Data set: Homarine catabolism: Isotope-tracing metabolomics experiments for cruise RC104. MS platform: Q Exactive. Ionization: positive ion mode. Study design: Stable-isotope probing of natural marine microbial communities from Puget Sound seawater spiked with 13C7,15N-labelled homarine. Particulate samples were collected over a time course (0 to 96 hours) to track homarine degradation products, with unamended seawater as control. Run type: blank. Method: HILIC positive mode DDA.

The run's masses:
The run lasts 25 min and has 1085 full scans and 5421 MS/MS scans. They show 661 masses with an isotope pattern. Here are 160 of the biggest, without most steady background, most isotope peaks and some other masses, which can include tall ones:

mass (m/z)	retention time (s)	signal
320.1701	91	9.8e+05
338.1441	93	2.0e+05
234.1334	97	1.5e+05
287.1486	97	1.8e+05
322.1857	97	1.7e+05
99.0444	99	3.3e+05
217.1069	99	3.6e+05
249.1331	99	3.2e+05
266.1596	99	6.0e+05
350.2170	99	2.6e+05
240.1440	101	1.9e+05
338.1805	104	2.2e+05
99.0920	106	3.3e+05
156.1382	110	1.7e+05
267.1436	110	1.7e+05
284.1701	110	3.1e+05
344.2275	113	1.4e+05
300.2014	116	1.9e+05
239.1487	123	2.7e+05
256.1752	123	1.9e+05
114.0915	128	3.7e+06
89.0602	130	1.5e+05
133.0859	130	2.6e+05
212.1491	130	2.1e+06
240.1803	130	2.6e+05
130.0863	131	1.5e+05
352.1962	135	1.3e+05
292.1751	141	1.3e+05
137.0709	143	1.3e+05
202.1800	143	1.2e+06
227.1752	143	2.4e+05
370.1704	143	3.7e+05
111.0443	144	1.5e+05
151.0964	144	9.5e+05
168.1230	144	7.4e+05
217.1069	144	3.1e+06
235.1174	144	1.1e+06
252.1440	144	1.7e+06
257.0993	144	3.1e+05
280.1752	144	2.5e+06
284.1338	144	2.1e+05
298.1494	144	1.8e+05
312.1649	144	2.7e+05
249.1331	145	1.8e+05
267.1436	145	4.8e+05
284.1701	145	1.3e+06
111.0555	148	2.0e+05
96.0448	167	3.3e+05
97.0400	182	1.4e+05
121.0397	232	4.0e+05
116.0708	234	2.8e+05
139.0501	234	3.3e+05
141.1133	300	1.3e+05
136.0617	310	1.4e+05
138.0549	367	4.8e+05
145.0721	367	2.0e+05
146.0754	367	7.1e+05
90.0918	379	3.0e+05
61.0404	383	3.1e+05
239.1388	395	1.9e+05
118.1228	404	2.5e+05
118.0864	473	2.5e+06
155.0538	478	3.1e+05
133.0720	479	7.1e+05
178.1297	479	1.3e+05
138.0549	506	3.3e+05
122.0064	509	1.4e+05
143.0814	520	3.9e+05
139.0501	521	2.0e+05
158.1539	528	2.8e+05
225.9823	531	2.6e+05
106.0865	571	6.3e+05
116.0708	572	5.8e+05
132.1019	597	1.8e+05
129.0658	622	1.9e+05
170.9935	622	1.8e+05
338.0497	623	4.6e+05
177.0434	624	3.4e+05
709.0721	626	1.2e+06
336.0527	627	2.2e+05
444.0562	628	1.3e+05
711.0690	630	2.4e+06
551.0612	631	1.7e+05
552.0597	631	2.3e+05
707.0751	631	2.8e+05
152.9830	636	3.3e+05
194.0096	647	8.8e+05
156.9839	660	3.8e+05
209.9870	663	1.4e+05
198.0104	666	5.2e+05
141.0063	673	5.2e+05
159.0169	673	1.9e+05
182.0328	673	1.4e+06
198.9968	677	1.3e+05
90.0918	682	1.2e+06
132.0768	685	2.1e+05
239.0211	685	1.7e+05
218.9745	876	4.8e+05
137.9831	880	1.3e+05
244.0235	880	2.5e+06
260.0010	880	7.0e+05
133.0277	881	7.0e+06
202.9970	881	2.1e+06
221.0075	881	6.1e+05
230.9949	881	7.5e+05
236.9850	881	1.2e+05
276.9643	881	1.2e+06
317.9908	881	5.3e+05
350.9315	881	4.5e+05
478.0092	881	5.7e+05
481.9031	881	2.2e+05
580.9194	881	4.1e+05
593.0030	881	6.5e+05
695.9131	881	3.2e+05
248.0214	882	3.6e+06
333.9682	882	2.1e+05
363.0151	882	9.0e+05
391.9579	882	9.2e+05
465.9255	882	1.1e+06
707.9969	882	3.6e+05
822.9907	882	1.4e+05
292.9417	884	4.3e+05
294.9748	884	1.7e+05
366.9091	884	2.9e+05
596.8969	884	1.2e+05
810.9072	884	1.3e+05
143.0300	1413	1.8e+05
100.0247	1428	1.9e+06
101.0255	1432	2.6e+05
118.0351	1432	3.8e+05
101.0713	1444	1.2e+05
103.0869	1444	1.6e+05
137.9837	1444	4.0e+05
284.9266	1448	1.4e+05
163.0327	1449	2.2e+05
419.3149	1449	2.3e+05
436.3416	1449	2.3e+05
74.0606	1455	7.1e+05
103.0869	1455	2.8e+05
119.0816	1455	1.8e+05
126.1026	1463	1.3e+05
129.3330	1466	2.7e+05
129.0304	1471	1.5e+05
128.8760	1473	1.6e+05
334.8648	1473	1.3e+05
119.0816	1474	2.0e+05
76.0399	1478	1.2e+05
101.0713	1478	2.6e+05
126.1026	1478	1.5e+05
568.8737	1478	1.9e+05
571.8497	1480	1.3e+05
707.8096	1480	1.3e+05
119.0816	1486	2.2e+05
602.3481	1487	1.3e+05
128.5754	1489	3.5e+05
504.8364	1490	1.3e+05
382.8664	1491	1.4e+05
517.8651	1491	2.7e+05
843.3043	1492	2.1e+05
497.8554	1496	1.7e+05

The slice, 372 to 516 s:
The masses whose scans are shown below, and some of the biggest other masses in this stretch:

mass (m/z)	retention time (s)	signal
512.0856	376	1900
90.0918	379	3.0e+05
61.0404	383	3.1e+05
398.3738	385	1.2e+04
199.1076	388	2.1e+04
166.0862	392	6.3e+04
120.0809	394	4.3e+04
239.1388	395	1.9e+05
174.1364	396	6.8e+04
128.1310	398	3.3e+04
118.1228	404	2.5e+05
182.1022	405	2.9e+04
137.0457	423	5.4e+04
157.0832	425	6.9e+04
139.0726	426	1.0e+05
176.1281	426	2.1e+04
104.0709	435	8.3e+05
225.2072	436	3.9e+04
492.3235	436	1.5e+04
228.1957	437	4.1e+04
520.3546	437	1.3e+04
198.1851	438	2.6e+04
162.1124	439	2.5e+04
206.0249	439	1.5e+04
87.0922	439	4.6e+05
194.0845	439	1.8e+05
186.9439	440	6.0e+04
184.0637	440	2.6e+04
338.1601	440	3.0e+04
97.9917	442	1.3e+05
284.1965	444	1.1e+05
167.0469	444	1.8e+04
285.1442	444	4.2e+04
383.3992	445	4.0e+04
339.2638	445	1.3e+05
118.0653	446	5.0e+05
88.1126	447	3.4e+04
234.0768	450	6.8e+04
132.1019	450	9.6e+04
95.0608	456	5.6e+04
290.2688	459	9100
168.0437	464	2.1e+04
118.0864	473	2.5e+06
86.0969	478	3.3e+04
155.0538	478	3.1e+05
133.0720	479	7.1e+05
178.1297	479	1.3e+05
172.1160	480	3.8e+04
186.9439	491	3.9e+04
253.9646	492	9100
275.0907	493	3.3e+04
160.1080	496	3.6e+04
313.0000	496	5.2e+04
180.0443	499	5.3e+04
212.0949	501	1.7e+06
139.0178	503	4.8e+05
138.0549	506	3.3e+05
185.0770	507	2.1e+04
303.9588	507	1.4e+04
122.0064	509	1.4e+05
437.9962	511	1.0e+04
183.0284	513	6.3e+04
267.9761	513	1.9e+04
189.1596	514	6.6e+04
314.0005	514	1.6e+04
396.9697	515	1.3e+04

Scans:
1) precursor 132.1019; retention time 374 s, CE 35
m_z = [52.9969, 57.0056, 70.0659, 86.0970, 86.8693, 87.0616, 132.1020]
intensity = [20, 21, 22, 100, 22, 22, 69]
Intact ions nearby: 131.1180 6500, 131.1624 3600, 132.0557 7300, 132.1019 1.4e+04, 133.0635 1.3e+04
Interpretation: Composition C6H14NO2+; not identified further. Class: Carboxylic acids and derivatives.
Annotated peaks: 70.0659 = C4H8N+ (C2H6O2 lost); 86.0970 = C5H12N+ (CH2O2 lost); 132.1020 = C6H14NO2+ precursor
Chance of each structure for C6H13NO2 [M+H]+: tert-leucine, CC(C)(C)C(N)C(=O)O 0.11; Isoleucine, CCC(C)C(N)C(=O)O 0.05; Leucine, CC(C)CC(N)C(=O)O 0.04; none of these 0.80

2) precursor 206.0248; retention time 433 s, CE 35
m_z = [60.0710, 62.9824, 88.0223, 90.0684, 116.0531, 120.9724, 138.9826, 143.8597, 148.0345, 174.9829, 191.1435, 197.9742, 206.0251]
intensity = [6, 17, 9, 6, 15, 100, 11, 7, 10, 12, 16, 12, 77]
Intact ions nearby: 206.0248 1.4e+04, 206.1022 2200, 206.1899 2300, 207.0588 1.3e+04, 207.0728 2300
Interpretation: Reads as inorganic or metal-containing ion.

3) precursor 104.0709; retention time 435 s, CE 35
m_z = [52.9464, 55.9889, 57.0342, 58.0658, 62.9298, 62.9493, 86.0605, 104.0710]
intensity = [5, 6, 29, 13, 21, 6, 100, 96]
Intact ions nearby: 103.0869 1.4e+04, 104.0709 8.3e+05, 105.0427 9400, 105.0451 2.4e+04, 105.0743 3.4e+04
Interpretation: Likely 3-aminoisobutanoic acid, CC(CN)C(=O)O (C4H9NO2, [M+H]+).
Annotated peaks: 57.0342 = C3H5O+ (CH5NO lost); 58.0658 = C3H8N+ (CH2O2 lost); 86.0605 = C4H8NO+ (H2O lost); 104.0710 = C4H10NO2+ precursor
Chance of each structure for C4H9NO2 [M+H]+: 3-aminoisobutanoic acid, CC(CN)C(=O)O 0.78; none of these 0.22

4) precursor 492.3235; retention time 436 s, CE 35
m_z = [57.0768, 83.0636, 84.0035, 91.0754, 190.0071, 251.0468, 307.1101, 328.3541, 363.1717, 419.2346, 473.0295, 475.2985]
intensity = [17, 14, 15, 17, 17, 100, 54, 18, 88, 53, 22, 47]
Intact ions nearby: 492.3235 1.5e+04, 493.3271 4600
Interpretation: Ion C28H47NO4P+, likely [M+NH4]+ of C28H43O4P; structure open. Class: Organic phosphoric acids and derivatives.
Annotated peaks: 251.0468 = C12H12O4P+; 307.1101 = C16H20O4P+; 419.2346 = C24H36O4P+ (C4H11N lost); 475.2985 = C28H44O4P+ (NH3 lost)
Chance of each structure for C28H43O4P [M+NH4]+: bis(2,4-ditert-butylphenyl) hydrogen phosphate, CC(C)(C)c1ccc(OP(=O)(O)Oc2ccc(C(C)(C)C)cc2C(C)(C)C)c(C(C)(C)C)c1 0.62; none of these 0.38

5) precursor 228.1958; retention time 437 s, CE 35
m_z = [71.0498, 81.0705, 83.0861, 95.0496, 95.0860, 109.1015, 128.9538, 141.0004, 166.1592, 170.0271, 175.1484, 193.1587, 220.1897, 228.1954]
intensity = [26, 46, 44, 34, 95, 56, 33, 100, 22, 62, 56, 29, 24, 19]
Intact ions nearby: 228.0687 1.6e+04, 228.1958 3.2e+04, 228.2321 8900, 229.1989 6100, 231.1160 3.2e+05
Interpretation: Ion C13H26NO2+, likely [M+H]+ of C13H25NO2; structure open. The spectrum may be mixed.
Annotated peaks: 71.0498 = C4H7O+; 81.0705 = C6H9+; 83.0861 = C6H11+; 95.0496 = C6H7O+; 95.0860 = C7H11+; 109.1015 = C8H13+; 166.1592 = C11H20N+ (C2H6O2 lost); 175.1484 = C13H19+ (2 H2O + NH3 lost); 193.1587 = C13H21O+ (H2O + NH3 lost); 228.1954 = C13H26NO2+ precursor
Chance of each structure for C13H25NO2 [M+H]+: 13-aminotridec-8-enoic acid, NCCCCC=CCCCCCCC(=O)O 0.33; none of these 0.67

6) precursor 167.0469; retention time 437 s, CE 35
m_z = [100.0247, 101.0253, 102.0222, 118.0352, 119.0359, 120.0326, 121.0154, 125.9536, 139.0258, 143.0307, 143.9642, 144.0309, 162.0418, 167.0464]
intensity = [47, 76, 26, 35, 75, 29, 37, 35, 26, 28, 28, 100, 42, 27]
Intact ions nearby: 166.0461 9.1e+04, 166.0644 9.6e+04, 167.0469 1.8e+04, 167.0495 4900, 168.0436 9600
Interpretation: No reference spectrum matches. Formula: undetermined. The spectrum may be mixed.

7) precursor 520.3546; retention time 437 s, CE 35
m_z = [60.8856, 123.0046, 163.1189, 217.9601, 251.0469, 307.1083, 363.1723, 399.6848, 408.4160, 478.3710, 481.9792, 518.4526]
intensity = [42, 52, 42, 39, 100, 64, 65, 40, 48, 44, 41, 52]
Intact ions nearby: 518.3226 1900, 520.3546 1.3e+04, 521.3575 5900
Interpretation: Tentative composition C30H51NO4P+. This scan alone may not settle the call. Some main peaks are unassigned, so the spectrum may be mixed.

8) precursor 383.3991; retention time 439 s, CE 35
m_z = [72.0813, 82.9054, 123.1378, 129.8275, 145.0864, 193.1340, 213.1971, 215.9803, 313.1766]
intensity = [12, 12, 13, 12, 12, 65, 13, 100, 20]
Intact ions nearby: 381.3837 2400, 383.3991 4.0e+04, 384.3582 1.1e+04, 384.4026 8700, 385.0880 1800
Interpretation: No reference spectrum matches. Formula: undetermined.

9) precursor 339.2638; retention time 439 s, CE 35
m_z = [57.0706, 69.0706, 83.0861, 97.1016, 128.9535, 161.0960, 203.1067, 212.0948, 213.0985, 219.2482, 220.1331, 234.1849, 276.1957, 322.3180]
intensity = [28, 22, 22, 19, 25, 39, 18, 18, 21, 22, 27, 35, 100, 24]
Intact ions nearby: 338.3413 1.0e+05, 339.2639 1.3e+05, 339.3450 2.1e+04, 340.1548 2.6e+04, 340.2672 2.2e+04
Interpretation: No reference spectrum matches. Formula: undetermined.

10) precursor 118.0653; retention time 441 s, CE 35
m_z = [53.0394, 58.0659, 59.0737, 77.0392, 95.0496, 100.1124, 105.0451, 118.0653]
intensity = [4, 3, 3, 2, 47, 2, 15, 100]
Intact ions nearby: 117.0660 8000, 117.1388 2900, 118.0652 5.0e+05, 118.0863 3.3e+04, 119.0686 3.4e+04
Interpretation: Tentative composition C8H8N+.

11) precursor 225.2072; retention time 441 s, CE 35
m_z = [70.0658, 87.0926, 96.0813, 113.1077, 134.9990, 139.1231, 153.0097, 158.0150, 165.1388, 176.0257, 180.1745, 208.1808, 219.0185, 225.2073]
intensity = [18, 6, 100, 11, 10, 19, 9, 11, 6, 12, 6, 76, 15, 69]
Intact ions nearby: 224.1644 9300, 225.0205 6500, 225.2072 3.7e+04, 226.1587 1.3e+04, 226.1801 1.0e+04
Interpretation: Ion C12H25N4+, likely [M+H]+ of C12H24N4; structure open.
Annotated peaks: 70.0658 = C4H8N+; 87.0926 = C4H11N2+; 96.0813 = C6H10N+; 113.1077 = C6H13N2+; 139.1231 = C8H15N2+ (C4H10N2 lost); 165.1388 = C10H17N2+ (C2H8N2 lost); 208.1808 = C12H22N3+ (NH3 lost); 225.2073 = C12H25N4+ precursor
Chance of each structure for C12H24N4 [M+H]+: CC1CC2NC(C)NC3NC(C)CC(N1)C23 0.14; 5,12-dimethyl-1,4,8,11-tetrazacyclotetradeca-4,11-diene, CC1=NCCNCCC(C)=NCCNCC1 0.10; CC1CC2NC(C)CC3NC(C)CC(N1)N32 0.04; none of these 0.72

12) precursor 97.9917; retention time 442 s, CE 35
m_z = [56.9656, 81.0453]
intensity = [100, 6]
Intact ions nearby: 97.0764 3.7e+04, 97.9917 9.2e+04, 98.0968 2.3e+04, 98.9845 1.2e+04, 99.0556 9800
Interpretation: Reads as inorganic or metal-containing ion.

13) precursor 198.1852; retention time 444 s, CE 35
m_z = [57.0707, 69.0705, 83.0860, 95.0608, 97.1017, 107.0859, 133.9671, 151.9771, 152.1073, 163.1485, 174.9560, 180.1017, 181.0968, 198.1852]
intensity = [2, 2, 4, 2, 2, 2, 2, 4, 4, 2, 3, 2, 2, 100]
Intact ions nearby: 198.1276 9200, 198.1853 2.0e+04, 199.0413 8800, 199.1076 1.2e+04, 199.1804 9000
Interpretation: Composition C12H24NO+; not identified further.

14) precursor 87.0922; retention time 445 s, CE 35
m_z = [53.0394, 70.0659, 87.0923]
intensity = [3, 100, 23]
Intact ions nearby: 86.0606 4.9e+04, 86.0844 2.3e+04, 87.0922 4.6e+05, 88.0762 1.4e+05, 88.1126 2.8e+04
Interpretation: Ion C4H11N2+, likely [M+H]+ of C4H10N2; structure open.
Annotated peaks: 70.0659 = C4H8N+ (NH3 lost); 87.0923 = C4H11N2+ precursor
Chance of each structure for C4H10N2 [M+H]+: 2-methylprop-1-ene-1,1-diamine, CC(C)=C(N)N 0.11; 1-imino-2-methylpropan-2-amine, CC(C)(N)C=N 0.04; but-3-ene-1,1-diamine, C=CCC(N)N 0.04; 2-(methylideneamino)propan-2-amine, C=NC(C)(C)N 0.04; pyrrolidin-3-amine, NC1CCNC1 0.03; none of these 0.74

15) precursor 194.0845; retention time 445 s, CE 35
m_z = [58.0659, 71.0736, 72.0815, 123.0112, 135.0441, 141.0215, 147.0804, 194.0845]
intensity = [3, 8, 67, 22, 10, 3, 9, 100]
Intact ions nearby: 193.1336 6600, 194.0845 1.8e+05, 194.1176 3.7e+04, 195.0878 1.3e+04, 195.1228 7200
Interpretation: Tentative composition C7H16NO3S+.
Annotated peaks: 72.0815 = C4H10N+; 123.0112 = C3H7O3S+ (C4H9N lost); 194.0845 = C7H16NO3S+ precursor

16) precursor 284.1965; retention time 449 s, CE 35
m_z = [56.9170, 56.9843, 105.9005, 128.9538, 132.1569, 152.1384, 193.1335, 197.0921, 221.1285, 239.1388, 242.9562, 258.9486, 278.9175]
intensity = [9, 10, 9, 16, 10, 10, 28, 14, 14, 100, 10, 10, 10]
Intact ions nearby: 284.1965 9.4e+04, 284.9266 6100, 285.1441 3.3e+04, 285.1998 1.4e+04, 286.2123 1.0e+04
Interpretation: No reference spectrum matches. Formula: undetermined. Losses from the precursor: C2H7N to 239.1388, C3H9NO2 to 193.1335.

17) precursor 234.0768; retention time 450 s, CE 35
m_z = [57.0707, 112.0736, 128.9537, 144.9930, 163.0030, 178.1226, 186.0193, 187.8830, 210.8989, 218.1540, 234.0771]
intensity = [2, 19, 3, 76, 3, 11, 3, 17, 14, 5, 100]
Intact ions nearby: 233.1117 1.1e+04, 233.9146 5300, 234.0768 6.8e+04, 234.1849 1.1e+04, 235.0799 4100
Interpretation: [M+Na]+ of C7H17NO4S; best candidate, uncertain: C[N+](C)(CCO)CCCS(=O)(=O)[O-]. Class: Organic sulfonic acids and derivatives.
Annotated peaks: 112.0736 = C4H11NNaO+; 144.9930 = C3H6NaO3S+ (C4H11NO lost); 234.0771 = C7H17NNaO4S+ precursor
Chance of each structure for C7H17NO4S [M+Na]+: C[N+](C)(CCO)CCCS(=O)(=O)[O-] 0.54; none of these 0.46

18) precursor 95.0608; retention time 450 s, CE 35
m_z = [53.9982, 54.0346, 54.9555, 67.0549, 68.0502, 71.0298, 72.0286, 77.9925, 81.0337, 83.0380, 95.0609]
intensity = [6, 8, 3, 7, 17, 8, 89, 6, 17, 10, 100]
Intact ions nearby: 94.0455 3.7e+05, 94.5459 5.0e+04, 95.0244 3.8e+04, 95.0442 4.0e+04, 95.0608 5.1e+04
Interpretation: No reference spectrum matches. Formula: undetermined. The spectrum may be mixed.

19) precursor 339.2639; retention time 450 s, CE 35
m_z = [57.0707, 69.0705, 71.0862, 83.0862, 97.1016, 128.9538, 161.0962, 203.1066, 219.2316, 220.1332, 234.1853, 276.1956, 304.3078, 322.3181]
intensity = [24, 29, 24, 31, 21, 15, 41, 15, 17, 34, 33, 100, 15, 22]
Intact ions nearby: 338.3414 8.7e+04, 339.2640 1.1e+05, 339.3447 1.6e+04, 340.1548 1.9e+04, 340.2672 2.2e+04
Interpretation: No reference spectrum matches. Formula candidates: C19H35N2O3+ 0.75. If right, neutral C19H34N2O3, [M+H]+. Under C19H35N2O3+: fragments: 276.1956 C17H26NO2+, 234.1853 C15H24NO+, 161.0962 C11H13O+, 97.1016 C7H13+, 83.0862 C6H11+, 71.0862 C5H11+, 69.0705 C5H9+, 57.0707 C4H9+.

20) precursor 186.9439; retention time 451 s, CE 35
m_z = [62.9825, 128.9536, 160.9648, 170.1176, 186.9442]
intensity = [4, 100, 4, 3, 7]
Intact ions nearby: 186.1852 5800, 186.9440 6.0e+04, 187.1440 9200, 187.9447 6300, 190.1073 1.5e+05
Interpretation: Reads as inorganic or metal-containing ion.

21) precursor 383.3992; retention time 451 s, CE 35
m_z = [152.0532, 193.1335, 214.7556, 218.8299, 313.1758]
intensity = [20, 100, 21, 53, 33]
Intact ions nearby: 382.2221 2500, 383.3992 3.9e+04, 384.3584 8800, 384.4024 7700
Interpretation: Tentative composition C24H51N2O+. Some main peaks are unassigned, so the spectrum may be mixed.

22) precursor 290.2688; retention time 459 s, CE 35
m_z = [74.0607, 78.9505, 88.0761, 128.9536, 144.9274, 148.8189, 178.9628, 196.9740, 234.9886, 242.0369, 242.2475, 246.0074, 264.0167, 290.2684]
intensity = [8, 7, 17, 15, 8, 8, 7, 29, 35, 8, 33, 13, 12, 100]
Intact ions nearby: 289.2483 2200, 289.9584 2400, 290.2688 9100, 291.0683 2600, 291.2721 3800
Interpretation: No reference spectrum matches. Formula: undetermined.

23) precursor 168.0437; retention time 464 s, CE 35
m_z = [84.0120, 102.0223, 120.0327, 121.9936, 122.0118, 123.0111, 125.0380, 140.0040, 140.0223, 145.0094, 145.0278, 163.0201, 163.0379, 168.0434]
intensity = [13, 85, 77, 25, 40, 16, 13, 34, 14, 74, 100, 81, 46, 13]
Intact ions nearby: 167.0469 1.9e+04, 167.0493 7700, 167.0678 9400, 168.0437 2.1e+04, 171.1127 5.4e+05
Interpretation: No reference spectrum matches. Formula: undetermined. The spectrum may be mixed.

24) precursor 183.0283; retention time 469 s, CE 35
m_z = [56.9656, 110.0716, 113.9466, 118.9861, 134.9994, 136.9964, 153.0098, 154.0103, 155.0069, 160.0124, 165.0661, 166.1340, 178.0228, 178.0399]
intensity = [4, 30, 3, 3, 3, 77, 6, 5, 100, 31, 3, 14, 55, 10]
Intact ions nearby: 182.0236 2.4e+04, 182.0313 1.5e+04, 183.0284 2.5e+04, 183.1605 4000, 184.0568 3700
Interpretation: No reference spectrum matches. Formula: undetermined.

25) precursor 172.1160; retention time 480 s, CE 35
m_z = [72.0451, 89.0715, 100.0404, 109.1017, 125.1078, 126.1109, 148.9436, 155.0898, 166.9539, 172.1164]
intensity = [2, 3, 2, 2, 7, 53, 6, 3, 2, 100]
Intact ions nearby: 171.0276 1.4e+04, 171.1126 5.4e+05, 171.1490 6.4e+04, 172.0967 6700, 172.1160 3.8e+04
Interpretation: Composition C8H15N2O2+; not identified further. What was isolated is the M+1 isotope of that ion.

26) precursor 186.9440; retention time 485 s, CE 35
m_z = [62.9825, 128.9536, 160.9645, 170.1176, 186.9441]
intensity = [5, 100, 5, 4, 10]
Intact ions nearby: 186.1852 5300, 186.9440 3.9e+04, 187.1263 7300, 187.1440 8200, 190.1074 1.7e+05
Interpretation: Reads as inorganic or metal-containing ion.

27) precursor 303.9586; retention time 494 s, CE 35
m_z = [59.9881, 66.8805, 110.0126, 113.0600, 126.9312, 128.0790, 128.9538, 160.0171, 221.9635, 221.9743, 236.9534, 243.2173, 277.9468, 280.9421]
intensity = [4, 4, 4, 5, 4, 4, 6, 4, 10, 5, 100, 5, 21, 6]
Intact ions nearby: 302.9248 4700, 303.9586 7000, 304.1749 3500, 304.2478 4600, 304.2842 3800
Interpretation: Reads as inorganic or metal-containing ion. The spectrum may be mixed.

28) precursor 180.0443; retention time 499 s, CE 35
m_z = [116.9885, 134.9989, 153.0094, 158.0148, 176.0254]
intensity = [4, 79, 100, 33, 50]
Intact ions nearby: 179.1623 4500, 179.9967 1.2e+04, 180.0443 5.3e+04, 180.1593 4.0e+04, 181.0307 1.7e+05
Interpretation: Likely calcium adduct ion: CaC6H10N3O+. This scan alone may not settle the call. The spectrum may be mixed.

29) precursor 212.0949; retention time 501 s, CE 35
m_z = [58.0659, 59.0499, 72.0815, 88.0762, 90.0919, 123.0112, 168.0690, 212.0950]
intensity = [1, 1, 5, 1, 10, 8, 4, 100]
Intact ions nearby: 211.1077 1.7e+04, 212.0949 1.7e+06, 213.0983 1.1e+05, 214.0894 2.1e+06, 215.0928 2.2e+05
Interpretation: Composition C7H18NO4S+; not identified further. Class: Organic sulfonic acids and derivatives.
Annotated peaks: 58.0659 = C3H8N+; 59.0499 = C3H7O+; 72.0815 = C4H10N+; 88.0762 = C4H10NO+; 90.0919 = C4H12NO+; 123.0112 = C3H7O3S+ (C4H11NO lost); 168.0690 = C5H14NO3S+ (C2H4O lost); 212.0950 = C7H18NO4S+ precursor

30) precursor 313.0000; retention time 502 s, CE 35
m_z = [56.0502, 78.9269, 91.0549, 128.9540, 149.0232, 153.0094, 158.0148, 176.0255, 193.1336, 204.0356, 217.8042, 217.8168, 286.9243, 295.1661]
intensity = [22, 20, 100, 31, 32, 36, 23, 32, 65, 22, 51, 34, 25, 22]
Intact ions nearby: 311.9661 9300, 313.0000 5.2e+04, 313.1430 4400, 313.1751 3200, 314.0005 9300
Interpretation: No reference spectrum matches. Formula: undetermined.

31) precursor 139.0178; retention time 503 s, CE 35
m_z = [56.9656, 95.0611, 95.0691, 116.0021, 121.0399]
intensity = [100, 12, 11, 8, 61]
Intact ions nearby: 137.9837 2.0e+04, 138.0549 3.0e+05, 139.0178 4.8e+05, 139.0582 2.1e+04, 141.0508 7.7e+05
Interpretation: Reads as inorganic or metal-containing ion. This scan alone may not settle the call.

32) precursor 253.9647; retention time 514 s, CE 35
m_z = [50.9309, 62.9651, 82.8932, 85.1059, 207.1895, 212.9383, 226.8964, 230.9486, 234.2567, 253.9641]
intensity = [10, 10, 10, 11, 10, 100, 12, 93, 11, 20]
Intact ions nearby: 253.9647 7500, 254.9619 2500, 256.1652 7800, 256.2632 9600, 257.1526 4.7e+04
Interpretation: Reads as inorganic or metal-containing ion.

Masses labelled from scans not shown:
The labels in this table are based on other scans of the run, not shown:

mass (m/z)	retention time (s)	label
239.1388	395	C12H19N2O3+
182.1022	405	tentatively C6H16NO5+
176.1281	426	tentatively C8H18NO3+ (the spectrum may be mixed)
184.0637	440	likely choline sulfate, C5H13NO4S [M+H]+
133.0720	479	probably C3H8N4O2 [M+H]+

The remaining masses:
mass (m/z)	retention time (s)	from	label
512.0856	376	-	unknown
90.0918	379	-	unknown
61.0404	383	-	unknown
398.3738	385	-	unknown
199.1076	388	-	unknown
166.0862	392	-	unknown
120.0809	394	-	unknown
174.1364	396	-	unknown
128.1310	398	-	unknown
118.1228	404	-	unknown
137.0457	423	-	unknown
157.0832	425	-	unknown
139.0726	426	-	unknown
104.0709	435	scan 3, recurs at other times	likely 3-aminoisobutanoic acid, C4H9NO2 [M+H]+ (perhaps background, or a peak's tail)
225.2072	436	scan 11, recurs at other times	probably C12H24N4 [M+H]+ (perhaps background, or a peak's tail)
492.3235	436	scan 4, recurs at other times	probably C28H43O4P [M+NH4]+ (perhaps background, or a peak's tail)
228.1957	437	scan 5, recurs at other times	probably C13H25NO2 [M+H]+ (the spectrum may be mixed) (perhaps background, or a peak's tail)
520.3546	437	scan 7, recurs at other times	tentatively C30H51NO4P+ (the spectrum may be mixed) (perhaps background, or a peak's tail)
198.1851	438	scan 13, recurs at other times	probably C12H24NO+ (perhaps background, or a peak's tail)
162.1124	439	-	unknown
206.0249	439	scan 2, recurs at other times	probably an inorganic or metal-containing ion (perhaps background, or a peak's tail)
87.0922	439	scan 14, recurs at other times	probably C4H10N2 [M+H]+ (perhaps background, or a peak's tail)
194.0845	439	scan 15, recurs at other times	tentatively C7H16NO3S+ (perhaps background, or a peak's tail)
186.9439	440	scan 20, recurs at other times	probably an inorganic or metal-containing ion (perhaps background, or a peak's tail)
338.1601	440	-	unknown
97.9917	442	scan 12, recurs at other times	probably an inorganic or metal-containing ion (perhaps background, or a peak's tail)
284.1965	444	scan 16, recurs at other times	unknown (perhaps background, or a peak's tail)
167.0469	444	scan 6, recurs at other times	unknown (perhaps background, or a peak's tail)
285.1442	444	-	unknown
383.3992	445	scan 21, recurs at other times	tentatively C24H51N2O+ (the spectrum may be mixed) (perhaps background, or a peak's tail)
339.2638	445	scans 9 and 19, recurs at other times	unknown (perhaps background, or a peak's tail)
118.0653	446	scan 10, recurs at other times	tentatively C8H8N+ (perhaps background, or a peak's tail)
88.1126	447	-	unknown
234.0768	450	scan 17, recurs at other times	tentatively C[N+](C)(CCO)CCCS(=O)(=O)[O-], C7H17NO4S [M+Na]+, usually a lab contaminant (perhaps background, or a peak's tail)
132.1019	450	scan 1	C6H14NO2+
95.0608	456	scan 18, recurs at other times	unknown (perhaps background, or a peak's tail)
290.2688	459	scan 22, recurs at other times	unknown (perhaps background, or a peak's tail)
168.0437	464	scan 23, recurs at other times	unknown (perhaps background, or a peak's tail)
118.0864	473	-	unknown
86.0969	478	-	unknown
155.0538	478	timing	probably [M+Na]+ of the molecule that gives 133.0720 (C3H8N4O2)
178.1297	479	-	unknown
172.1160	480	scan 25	perhaps an isotope peak of C8H15N2O2+
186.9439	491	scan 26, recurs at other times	probably an inorganic or metal-containing ion (perhaps background, or a peak's tail)
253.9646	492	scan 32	probably an inorganic or metal-containing ion
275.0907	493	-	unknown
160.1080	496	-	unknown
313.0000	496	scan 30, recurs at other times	unknown (perhaps background, or a peak's tail)
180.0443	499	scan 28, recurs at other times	probably a calcium adduct ion (perhaps background, or a peak's tail)
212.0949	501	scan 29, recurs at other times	C7H18NO4S+ (perhaps background, or a peak's tail)
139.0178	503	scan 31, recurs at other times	probably an inorganic or metal-containing ion (perhaps background, or a peak's tail)
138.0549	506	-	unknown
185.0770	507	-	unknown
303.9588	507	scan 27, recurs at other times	probably an inorganic or metal-containing ion (perhaps background, or a peak's tail)
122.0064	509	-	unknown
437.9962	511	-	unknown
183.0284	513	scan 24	unknown
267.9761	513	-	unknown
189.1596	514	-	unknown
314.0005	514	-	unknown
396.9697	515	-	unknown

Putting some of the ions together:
- At 479 s, 2 masses probably come from one molecule, C3H8N4O2: 133.0720 [M+H]+ and 155.0538 [M+Na]+.